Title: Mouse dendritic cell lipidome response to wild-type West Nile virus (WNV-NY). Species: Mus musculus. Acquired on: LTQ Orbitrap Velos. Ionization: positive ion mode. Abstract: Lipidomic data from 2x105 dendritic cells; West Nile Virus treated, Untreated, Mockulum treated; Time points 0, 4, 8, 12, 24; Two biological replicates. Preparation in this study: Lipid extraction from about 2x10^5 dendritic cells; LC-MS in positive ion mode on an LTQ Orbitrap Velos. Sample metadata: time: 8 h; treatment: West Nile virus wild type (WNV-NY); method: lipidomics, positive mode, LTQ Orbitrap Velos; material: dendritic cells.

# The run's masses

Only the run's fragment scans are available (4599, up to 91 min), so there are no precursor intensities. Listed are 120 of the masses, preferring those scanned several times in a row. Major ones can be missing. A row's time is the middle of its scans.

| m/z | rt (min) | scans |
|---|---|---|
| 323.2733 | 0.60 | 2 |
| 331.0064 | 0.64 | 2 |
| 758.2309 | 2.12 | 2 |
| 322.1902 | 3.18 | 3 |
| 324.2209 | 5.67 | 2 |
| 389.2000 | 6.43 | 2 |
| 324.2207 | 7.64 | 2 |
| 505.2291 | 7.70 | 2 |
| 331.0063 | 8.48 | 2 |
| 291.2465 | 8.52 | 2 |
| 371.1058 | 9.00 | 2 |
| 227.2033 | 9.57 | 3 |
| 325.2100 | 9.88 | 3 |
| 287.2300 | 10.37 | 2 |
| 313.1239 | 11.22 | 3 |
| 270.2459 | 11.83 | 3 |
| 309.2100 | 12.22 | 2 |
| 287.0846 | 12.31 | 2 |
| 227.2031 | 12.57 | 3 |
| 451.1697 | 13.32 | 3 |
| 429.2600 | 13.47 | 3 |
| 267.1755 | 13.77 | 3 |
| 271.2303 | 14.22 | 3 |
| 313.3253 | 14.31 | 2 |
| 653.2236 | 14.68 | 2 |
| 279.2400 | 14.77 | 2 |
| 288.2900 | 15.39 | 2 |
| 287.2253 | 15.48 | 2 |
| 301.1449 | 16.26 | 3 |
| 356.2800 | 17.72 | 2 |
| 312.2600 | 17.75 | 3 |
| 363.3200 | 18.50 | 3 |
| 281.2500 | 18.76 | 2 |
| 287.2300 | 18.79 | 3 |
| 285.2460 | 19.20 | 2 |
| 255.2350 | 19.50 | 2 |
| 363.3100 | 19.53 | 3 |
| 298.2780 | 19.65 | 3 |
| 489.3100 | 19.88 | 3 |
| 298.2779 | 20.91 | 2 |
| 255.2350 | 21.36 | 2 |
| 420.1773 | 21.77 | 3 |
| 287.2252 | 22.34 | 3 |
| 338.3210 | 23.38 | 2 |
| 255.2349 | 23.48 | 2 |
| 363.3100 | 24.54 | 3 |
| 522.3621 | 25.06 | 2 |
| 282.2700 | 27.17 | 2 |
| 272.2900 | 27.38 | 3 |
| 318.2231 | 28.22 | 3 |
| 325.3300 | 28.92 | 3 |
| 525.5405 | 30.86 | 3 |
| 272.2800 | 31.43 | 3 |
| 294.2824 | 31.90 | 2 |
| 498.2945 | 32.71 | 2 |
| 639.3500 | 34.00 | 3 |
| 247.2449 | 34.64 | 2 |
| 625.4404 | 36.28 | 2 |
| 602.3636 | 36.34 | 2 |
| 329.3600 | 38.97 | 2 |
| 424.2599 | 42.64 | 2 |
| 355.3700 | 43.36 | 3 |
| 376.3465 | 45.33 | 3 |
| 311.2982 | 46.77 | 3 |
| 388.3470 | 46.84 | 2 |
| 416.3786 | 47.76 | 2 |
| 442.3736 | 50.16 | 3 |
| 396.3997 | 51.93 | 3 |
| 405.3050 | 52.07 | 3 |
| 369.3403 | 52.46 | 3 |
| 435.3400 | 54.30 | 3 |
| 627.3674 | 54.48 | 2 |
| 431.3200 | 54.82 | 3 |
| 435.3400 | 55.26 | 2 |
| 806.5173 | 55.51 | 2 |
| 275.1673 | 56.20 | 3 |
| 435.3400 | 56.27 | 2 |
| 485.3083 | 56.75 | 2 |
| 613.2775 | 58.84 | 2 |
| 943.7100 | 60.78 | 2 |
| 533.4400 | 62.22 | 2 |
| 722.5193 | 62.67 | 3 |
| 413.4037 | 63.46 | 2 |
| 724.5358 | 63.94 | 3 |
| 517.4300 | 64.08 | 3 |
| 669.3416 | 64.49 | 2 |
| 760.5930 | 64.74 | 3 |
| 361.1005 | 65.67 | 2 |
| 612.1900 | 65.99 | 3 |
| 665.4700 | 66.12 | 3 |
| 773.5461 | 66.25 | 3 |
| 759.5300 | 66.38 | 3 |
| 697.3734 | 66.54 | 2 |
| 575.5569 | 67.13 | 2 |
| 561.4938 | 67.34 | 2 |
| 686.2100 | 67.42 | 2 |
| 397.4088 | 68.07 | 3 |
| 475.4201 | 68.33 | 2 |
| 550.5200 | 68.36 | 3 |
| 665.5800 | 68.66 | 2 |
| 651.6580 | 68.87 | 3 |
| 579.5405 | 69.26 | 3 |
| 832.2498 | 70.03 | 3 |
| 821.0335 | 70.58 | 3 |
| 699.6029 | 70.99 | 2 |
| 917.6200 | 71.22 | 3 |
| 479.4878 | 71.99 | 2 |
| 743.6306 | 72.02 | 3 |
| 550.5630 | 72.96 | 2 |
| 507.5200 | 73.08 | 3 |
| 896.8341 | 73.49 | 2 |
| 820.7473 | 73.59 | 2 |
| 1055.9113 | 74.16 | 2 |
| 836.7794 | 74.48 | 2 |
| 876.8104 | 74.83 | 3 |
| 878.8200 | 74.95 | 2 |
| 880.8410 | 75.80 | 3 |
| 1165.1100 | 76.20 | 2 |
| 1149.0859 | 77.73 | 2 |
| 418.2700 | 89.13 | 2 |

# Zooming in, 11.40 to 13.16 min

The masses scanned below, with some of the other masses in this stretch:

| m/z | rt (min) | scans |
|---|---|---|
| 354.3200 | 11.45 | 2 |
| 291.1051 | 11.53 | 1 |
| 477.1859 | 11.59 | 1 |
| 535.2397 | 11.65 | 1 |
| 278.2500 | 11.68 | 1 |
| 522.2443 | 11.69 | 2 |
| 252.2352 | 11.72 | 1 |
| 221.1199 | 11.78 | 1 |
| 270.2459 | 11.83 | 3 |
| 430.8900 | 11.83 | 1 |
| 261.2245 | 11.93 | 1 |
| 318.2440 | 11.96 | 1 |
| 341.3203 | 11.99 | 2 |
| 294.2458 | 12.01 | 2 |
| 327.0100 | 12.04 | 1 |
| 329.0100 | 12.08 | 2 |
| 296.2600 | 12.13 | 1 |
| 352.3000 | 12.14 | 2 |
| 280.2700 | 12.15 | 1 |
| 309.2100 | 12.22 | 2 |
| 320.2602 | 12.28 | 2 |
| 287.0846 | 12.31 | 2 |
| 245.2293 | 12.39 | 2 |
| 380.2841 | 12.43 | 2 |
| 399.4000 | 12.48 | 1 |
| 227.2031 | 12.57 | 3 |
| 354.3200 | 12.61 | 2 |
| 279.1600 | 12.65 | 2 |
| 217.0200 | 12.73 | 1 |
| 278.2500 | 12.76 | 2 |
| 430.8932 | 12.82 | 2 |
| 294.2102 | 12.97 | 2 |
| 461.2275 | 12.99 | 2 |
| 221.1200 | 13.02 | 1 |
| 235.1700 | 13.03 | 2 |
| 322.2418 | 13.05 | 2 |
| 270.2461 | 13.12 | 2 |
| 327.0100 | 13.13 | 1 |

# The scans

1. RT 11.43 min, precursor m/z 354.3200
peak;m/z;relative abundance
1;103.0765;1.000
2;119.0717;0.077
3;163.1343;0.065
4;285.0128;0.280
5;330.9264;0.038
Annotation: Fragments with one fitting formula: 119.0717 C5H11O3+, 103.0765 C5H11O2+.

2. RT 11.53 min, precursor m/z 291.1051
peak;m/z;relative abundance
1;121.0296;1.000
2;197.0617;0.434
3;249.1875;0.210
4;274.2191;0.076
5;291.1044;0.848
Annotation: Candidate ion formulas, none certain: C16H19O3S+ 0.17.

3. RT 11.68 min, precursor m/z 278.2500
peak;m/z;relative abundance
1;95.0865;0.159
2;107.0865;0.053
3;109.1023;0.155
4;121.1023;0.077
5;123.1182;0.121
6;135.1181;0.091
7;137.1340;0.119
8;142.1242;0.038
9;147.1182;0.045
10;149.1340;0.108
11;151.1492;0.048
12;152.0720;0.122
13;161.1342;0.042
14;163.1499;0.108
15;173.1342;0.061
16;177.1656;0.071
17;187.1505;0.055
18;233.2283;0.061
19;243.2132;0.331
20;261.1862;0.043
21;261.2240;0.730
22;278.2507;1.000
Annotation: The ion is C18H32NO+.
Peaks:
  278.2507 = C18H32NO+ (precursor)
  261.2240 = C18H29O+ (NH3 lost)
  243.2132 = C18H27+ (H2O + NH3 lost)
  233.2283 = C17H29+ (CH3NO lost)
  177.1656 = C13H21+
  163.1499 = C12H19+
  161.1342 = C12H17+
  151.1492 = C11H19+
  149.1340 = C11H17+
  147.1182 = C11H15+
  142.1242 = C8H16NO+
  137.1340 = C10H17+
  135.1181 = C10H15+
  123.1182 = C9H15+
  121.1023 = C9H13+
  109.1023 = C8H13+
  107.0865 = C8H11+
  95.0865 = C7H11+

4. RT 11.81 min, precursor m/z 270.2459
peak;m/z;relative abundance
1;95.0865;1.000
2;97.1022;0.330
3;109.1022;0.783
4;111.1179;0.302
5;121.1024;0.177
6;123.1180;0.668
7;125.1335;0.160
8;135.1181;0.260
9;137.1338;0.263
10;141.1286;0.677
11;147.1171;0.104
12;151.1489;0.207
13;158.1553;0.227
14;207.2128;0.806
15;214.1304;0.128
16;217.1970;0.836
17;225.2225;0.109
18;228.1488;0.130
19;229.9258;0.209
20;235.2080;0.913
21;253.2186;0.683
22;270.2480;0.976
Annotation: Fragments with one fitting formula: 158.1553 C9H20NO+, 141.1286 C9H17O+, 137.1338 C10H17+.

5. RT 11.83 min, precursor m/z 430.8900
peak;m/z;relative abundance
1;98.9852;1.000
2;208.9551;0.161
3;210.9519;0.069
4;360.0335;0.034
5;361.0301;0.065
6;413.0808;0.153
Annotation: Reads as inorganic or metal-containing ion.

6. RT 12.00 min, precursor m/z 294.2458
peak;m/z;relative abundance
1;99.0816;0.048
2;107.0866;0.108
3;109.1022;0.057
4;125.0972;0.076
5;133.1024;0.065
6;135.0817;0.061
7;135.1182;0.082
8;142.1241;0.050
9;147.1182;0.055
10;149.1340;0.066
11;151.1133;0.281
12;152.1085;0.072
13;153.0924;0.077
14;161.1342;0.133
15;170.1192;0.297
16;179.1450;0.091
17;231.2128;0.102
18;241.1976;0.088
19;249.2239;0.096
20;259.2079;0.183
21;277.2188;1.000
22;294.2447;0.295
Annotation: Tentative composition C18H32NO2+.
Peaks:
  294.2447 = C18H32NO2+ (precursor)
  277.2188 = C18H29O2+ (NH3 lost)
  259.2079 = C18H27O+ (H2O + NH3 lost)
  249.2239 = C17H29O+ (CH3NO lost)
  241.1976 = C18H25+ (2 H2O + NH3 lost)
  231.2128 = C17H27+ (CH5NO2 lost)
  179.1450 = C12H19O+
  170.1192 = C9H16NO2+
  161.1342 = C12H17+
  153.0924 = C9H13O2+
  152.1085 = C9H14NO+
  151.1133 = C10H15O+
  149.1340 = C11H17+
  147.1182 = C11H15+
  142.1241 = C8H16NO+
  135.1182 = C10H15+
  135.0817 = C9H11O+
  133.1024 = C10H13+
  125.0972 = C8H13O+
  109.1022 = C8H13+
  107.0866 = C8H11+
  99.0816 = C6H11O+

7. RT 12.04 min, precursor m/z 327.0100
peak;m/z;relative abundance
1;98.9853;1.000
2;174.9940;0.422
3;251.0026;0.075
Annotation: Tentative composition C9H19Cl3O4P+.
Chance of each structure for C9H18Cl3O4P [M+H]+:
  Tris(2-chloropropyl) phosphate, CC(Cl)COP(=O)(OCC(C)Cl)OCC(C)Cl, p=39%
  Tris(1-chloro-2-propyl)phosphate, CC(CCl)OP(=O)(OC(C)CCl)OC(C)CCl, p=17%
  bis(1-chloropropan-2-yl) 2-chloropropyl phosphate, CC(Cl)COP(=O)(OC(C)CCl)OC(C)CCl, p=6%
  1-chloropropan-2-yl bis(2-chloropropyl) phosphate, CC(Cl)COP(=O)(OCC(C)Cl)OC(C)CCl, p=4%
  Tris(3-chloropropyl) phosphate, O=P(OCCCCl)(OCCCCl)OCCCCl, p=4%
  none of these, p=30%

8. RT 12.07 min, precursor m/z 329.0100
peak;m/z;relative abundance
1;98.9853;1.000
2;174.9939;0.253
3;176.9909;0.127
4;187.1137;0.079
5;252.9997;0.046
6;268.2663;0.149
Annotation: Reads as inorganic or metal-containing ion. A better scan would help confirm this.

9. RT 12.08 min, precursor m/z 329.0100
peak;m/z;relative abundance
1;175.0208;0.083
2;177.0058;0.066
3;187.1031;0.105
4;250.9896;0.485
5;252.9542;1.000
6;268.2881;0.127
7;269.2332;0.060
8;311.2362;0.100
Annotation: Reads as inorganic or metal-containing ion.

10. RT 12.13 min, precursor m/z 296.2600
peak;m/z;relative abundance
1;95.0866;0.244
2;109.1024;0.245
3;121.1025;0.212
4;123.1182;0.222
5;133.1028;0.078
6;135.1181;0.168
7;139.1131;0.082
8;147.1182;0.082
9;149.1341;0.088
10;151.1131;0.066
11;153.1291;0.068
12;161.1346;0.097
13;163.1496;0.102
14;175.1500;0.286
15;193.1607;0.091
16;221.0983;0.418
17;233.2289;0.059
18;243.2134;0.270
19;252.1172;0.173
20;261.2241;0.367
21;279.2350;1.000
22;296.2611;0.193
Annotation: The ion is C18H34NO2+.
Peaks:
  296.2611 = C18H34NO2+ (precursor)
  279.2350 = C18H31O2+ (NH3 lost)
  261.2241 = C18H29O+ (H2O + NH3 lost)
  243.2134 = C18H27+ (2 H2O + NH3 lost)
  233.2289 = C17H29+ (CH5NO2 lost)
  193.1607 = C13H21O+
  163.1496 = C12H19+
  161.1346 = C12H17+
  153.1291 = C10H17O+
  151.1131 = C10H15O+
  149.1341 = C11H17+
  147.1182 = C11H15+
  139.1131 = C9H15O+
  135.1181 = C10H15+
  133.1028 = C10H13+
  123.1182 = C9H15+
  121.1025 = C9H13+
  109.1024 = C8H13+
  95.0866 = C7H11+

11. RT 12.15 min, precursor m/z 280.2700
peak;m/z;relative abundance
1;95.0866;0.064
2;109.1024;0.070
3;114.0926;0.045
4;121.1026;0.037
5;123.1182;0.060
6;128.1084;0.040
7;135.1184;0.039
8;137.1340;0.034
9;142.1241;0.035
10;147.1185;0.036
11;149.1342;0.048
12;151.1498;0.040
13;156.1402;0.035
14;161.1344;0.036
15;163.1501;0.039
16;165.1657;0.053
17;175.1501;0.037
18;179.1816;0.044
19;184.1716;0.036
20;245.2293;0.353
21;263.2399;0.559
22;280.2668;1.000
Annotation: Unassigned.

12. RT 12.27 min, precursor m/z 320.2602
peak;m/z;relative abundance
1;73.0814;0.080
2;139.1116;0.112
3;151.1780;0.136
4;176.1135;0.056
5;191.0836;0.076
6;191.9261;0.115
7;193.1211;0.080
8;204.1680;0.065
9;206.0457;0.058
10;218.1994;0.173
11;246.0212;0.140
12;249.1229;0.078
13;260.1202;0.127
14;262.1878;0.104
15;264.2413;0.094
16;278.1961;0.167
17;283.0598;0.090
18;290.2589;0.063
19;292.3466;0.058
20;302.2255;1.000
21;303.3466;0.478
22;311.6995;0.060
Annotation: Tentative composition C20H34NO2+. A better scan would help confirm this.

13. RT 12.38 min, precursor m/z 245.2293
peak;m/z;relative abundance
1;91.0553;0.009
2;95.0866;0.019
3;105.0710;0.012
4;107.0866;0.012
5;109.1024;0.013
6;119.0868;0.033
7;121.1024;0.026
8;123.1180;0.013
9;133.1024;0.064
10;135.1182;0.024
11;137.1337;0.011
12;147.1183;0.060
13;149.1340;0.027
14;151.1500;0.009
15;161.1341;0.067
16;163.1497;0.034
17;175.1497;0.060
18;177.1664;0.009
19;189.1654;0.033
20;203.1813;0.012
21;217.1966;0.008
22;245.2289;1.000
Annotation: Fragments with one fitting formula: 163.1497 C12H19+, 161.1341 C12H17+, 151.1500 C11H19+, 149.1340 C11H17+, 147.1183 C11H15+, 137.1337 C10H17+, 135.1182 C10H15+, 133.1024 C10H13+, 123.1180 C9H15+, 121.1024 C9H13+, 119.0868 C9H11+, 109.1024 C8H13+, 107.0866 C8H11+, 105.0710 C8H9+, 95.0866 C7H11+, 91.0553 C7H7+.

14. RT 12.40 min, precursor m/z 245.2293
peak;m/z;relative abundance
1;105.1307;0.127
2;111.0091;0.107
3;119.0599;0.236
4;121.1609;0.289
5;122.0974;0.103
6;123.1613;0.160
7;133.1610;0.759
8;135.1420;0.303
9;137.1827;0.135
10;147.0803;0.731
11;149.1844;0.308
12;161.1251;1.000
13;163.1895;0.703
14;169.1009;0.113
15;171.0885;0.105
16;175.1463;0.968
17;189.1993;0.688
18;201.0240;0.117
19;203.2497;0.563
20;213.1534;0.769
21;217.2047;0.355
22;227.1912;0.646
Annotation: No confident match or formula.

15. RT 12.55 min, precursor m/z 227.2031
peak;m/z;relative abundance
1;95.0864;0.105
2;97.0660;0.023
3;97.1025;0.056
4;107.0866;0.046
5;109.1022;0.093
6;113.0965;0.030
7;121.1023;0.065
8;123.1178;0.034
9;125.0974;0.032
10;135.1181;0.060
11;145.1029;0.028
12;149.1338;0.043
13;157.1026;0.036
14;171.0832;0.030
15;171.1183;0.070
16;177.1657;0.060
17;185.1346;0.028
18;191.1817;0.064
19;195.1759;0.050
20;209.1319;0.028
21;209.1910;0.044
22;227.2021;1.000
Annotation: The ion is C14H27O2+.
Peaks:
  227.2021 = C14H27O2+ (precursor)
  195.1759 = C13H23O+ (CH4O lost)
  191.1817 = C14H23+ (2 H2O lost)
  177.1657 = C13H21+
  149.1338 = C11H17+
  125.0974 = C8H13O+
  123.1178 = C9H15+
  121.1023 = C9H13+
  113.0965 = C7H13O+
  109.1022 = C8H13+
  107.0866 = C8H11+
  97.1025 = C7H13+
  97.0660 = C6H9O+
  95.0864 = C7H11+

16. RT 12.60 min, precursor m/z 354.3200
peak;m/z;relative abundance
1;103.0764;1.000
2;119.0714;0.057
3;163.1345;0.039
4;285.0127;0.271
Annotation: Fragments with one fitting formula: 119.0714 C5H11O3+, 103.0764 C5H11O2+.

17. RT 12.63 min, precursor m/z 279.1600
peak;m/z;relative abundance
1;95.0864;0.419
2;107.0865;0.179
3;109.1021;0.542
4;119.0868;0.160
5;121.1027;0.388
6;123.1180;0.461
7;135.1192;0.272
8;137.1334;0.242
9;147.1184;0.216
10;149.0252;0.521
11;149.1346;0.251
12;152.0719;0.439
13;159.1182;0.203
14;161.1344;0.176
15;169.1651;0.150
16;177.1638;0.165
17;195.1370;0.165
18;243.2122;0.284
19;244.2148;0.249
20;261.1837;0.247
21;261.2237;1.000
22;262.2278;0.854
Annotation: C16H23O4+; most likely C16H22O4 as [M+H]+. No structure assigned.

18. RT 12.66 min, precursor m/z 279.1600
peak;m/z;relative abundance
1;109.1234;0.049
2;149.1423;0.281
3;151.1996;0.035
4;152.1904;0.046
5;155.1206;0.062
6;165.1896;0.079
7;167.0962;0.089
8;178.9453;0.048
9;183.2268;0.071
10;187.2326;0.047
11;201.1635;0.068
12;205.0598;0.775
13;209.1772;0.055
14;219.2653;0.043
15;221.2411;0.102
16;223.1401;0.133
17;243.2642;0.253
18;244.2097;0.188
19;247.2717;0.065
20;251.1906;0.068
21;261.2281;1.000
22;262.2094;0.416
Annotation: The ion is C16H23O4+. A better scan would help confirm this. Much of the strong signal is not assigned to this ion.

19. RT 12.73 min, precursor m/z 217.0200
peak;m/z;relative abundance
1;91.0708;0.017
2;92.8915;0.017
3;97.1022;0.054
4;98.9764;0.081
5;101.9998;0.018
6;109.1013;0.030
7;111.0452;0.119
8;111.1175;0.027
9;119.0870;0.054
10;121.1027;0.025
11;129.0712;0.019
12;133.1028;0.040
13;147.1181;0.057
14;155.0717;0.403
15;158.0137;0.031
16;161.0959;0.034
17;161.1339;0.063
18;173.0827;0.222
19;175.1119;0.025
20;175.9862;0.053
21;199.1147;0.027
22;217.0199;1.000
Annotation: No annotation.

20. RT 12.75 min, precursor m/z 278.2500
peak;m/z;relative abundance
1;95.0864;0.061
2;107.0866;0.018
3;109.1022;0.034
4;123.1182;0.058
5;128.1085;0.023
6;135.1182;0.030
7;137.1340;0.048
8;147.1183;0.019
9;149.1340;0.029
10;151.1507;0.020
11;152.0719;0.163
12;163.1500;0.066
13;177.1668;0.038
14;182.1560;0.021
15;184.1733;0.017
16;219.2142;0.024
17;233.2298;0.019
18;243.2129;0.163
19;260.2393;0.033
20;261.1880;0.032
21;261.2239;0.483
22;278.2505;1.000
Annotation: The ion is C18H32NO+.
Peaks:
  278.2505 = C18H32NO+ (precursor)
  261.2239 = C18H29O+ (NH3 lost)
  260.2393 = C18H30N+ (H2O lost)
  243.2129 = C18H27+ (H2O + NH3 lost)
  182.1560 = C11H20NO+ (C7H12 lost)
  163.1500 = C12H19+
  151.1507 = C11H19+
  149.1340 = C11H17+
  137.1340 = C10H17+
  135.1182 = C10H15+
  128.1085 = C7H14NO+
  123.1182 = C9H15+
  109.1022 = C8H13+
  95.0864 = C7H11+

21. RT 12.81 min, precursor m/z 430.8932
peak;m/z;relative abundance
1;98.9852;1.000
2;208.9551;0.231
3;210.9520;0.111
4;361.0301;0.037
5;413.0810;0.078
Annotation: Reads as inorganic or metal-containing ion.

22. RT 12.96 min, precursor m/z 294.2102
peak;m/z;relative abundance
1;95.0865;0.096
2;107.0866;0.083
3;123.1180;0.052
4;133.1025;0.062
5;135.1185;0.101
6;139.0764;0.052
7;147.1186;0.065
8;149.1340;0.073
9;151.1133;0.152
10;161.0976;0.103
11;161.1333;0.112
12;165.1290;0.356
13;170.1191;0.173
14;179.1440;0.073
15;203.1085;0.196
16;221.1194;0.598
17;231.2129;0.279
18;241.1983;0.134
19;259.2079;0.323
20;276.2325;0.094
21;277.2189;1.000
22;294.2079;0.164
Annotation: Unassigned.

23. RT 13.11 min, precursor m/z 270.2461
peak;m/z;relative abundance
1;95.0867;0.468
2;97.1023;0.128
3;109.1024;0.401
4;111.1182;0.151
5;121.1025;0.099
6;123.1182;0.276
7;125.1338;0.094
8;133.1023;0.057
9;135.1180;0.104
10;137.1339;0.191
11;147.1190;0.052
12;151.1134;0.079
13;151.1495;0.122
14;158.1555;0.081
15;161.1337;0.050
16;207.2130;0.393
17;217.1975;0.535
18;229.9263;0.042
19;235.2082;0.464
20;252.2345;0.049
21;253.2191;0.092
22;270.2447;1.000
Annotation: Fragments with one fitting formula: 158.1555 C9H20NO+, 151.1495 C11H19+, 137.1339 C10H17+, 125.1338 C9H17+, 123.1182 C9H15+, 111.1182 C8H15+.

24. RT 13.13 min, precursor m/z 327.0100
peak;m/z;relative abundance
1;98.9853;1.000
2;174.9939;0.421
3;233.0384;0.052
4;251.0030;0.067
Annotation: Tentative composition C9H19Cl3O4P+.
Chance of each structure for C9H18Cl3O4P [M+H]+:
  Tris(2-chloropropyl) phosphate, CC(Cl)COP(=O)(OCC(C)Cl)OCC(C)Cl, p=39%
  Tris(1-chloro-2-propyl)phosphate, CC(CCl)OP(=O)(OC(C)CCl)OC(C)CCl, p=17%
  bis(1-chloropropan-2-yl) 2-chloropropyl phosphate, CC(Cl)COP(=O)(OC(C)CCl)OC(C)CCl, p=6%
  1-chloropropan-2-yl bis(2-chloropropyl) phosphate, CC(Cl)COP(=O)(OCC(C)Cl)OC(C)CCl, p=4%
  Tris(3-chloropropyl) phosphate, O=P(OCCCCl)(OCCCCl)OCCCCl, p=4%
  none of these, p=30%

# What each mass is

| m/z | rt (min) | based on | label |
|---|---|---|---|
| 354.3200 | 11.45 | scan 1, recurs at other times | not assigned (perhaps background, or a peak's tail) |
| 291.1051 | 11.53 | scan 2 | not assigned |
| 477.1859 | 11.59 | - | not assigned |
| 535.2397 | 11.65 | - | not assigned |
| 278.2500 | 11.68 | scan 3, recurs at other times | C18H32NO+ (perhaps background, or a peak's tail) |
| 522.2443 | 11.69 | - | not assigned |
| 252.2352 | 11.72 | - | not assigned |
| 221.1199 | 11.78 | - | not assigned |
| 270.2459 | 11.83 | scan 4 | not assigned |
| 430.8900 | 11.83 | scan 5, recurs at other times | probably an inorganic or metal-containing ion (perhaps background, or a peak's tail) |
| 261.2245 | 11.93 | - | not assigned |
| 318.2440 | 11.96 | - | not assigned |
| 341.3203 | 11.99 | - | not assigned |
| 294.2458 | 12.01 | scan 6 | tentatively C18H32NO2+ |
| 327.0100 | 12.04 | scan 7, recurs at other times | tentatively C9H19Cl3O4P+ (perhaps background, or a peak's tail) |
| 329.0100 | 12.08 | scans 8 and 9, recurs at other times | probably an inorganic or metal-containing ion (perhaps background, or a peak's tail) |
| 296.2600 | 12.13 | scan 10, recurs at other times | C18H34NO2+ (perhaps background, or a peak's tail) |
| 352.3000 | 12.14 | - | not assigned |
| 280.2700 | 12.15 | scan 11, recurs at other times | not assigned (perhaps background, or a peak's tail) |
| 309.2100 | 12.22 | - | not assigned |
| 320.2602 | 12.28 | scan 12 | tentatively C20H34NO2+ |
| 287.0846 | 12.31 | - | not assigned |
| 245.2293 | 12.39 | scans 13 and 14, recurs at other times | not assigned (perhaps background, or a peak's tail) |
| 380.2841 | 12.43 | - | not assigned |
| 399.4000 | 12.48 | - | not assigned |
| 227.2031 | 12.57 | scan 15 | C14H27O2+ |
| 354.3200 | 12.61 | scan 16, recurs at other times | not assigned (perhaps background, or a peak's tail) |
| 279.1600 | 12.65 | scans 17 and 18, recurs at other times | probably C16H22O4 [M+H]+ (perhaps background, or a peak's tail) |
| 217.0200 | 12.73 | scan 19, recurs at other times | not assigned (perhaps background, or a peak's tail) |
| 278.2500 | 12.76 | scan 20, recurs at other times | C18H32NO+ (perhaps background, or a peak's tail) |
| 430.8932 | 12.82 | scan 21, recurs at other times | probably an inorganic or metal-containing ion (perhaps background, or a peak's tail) |
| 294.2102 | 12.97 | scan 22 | not assigned |
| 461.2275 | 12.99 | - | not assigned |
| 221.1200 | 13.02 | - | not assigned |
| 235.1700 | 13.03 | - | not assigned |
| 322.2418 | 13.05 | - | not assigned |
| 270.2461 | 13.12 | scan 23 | not assigned |
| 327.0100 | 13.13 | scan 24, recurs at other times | tentatively C9H19Cl3O4P+ (perhaps background, or a peak's tail) |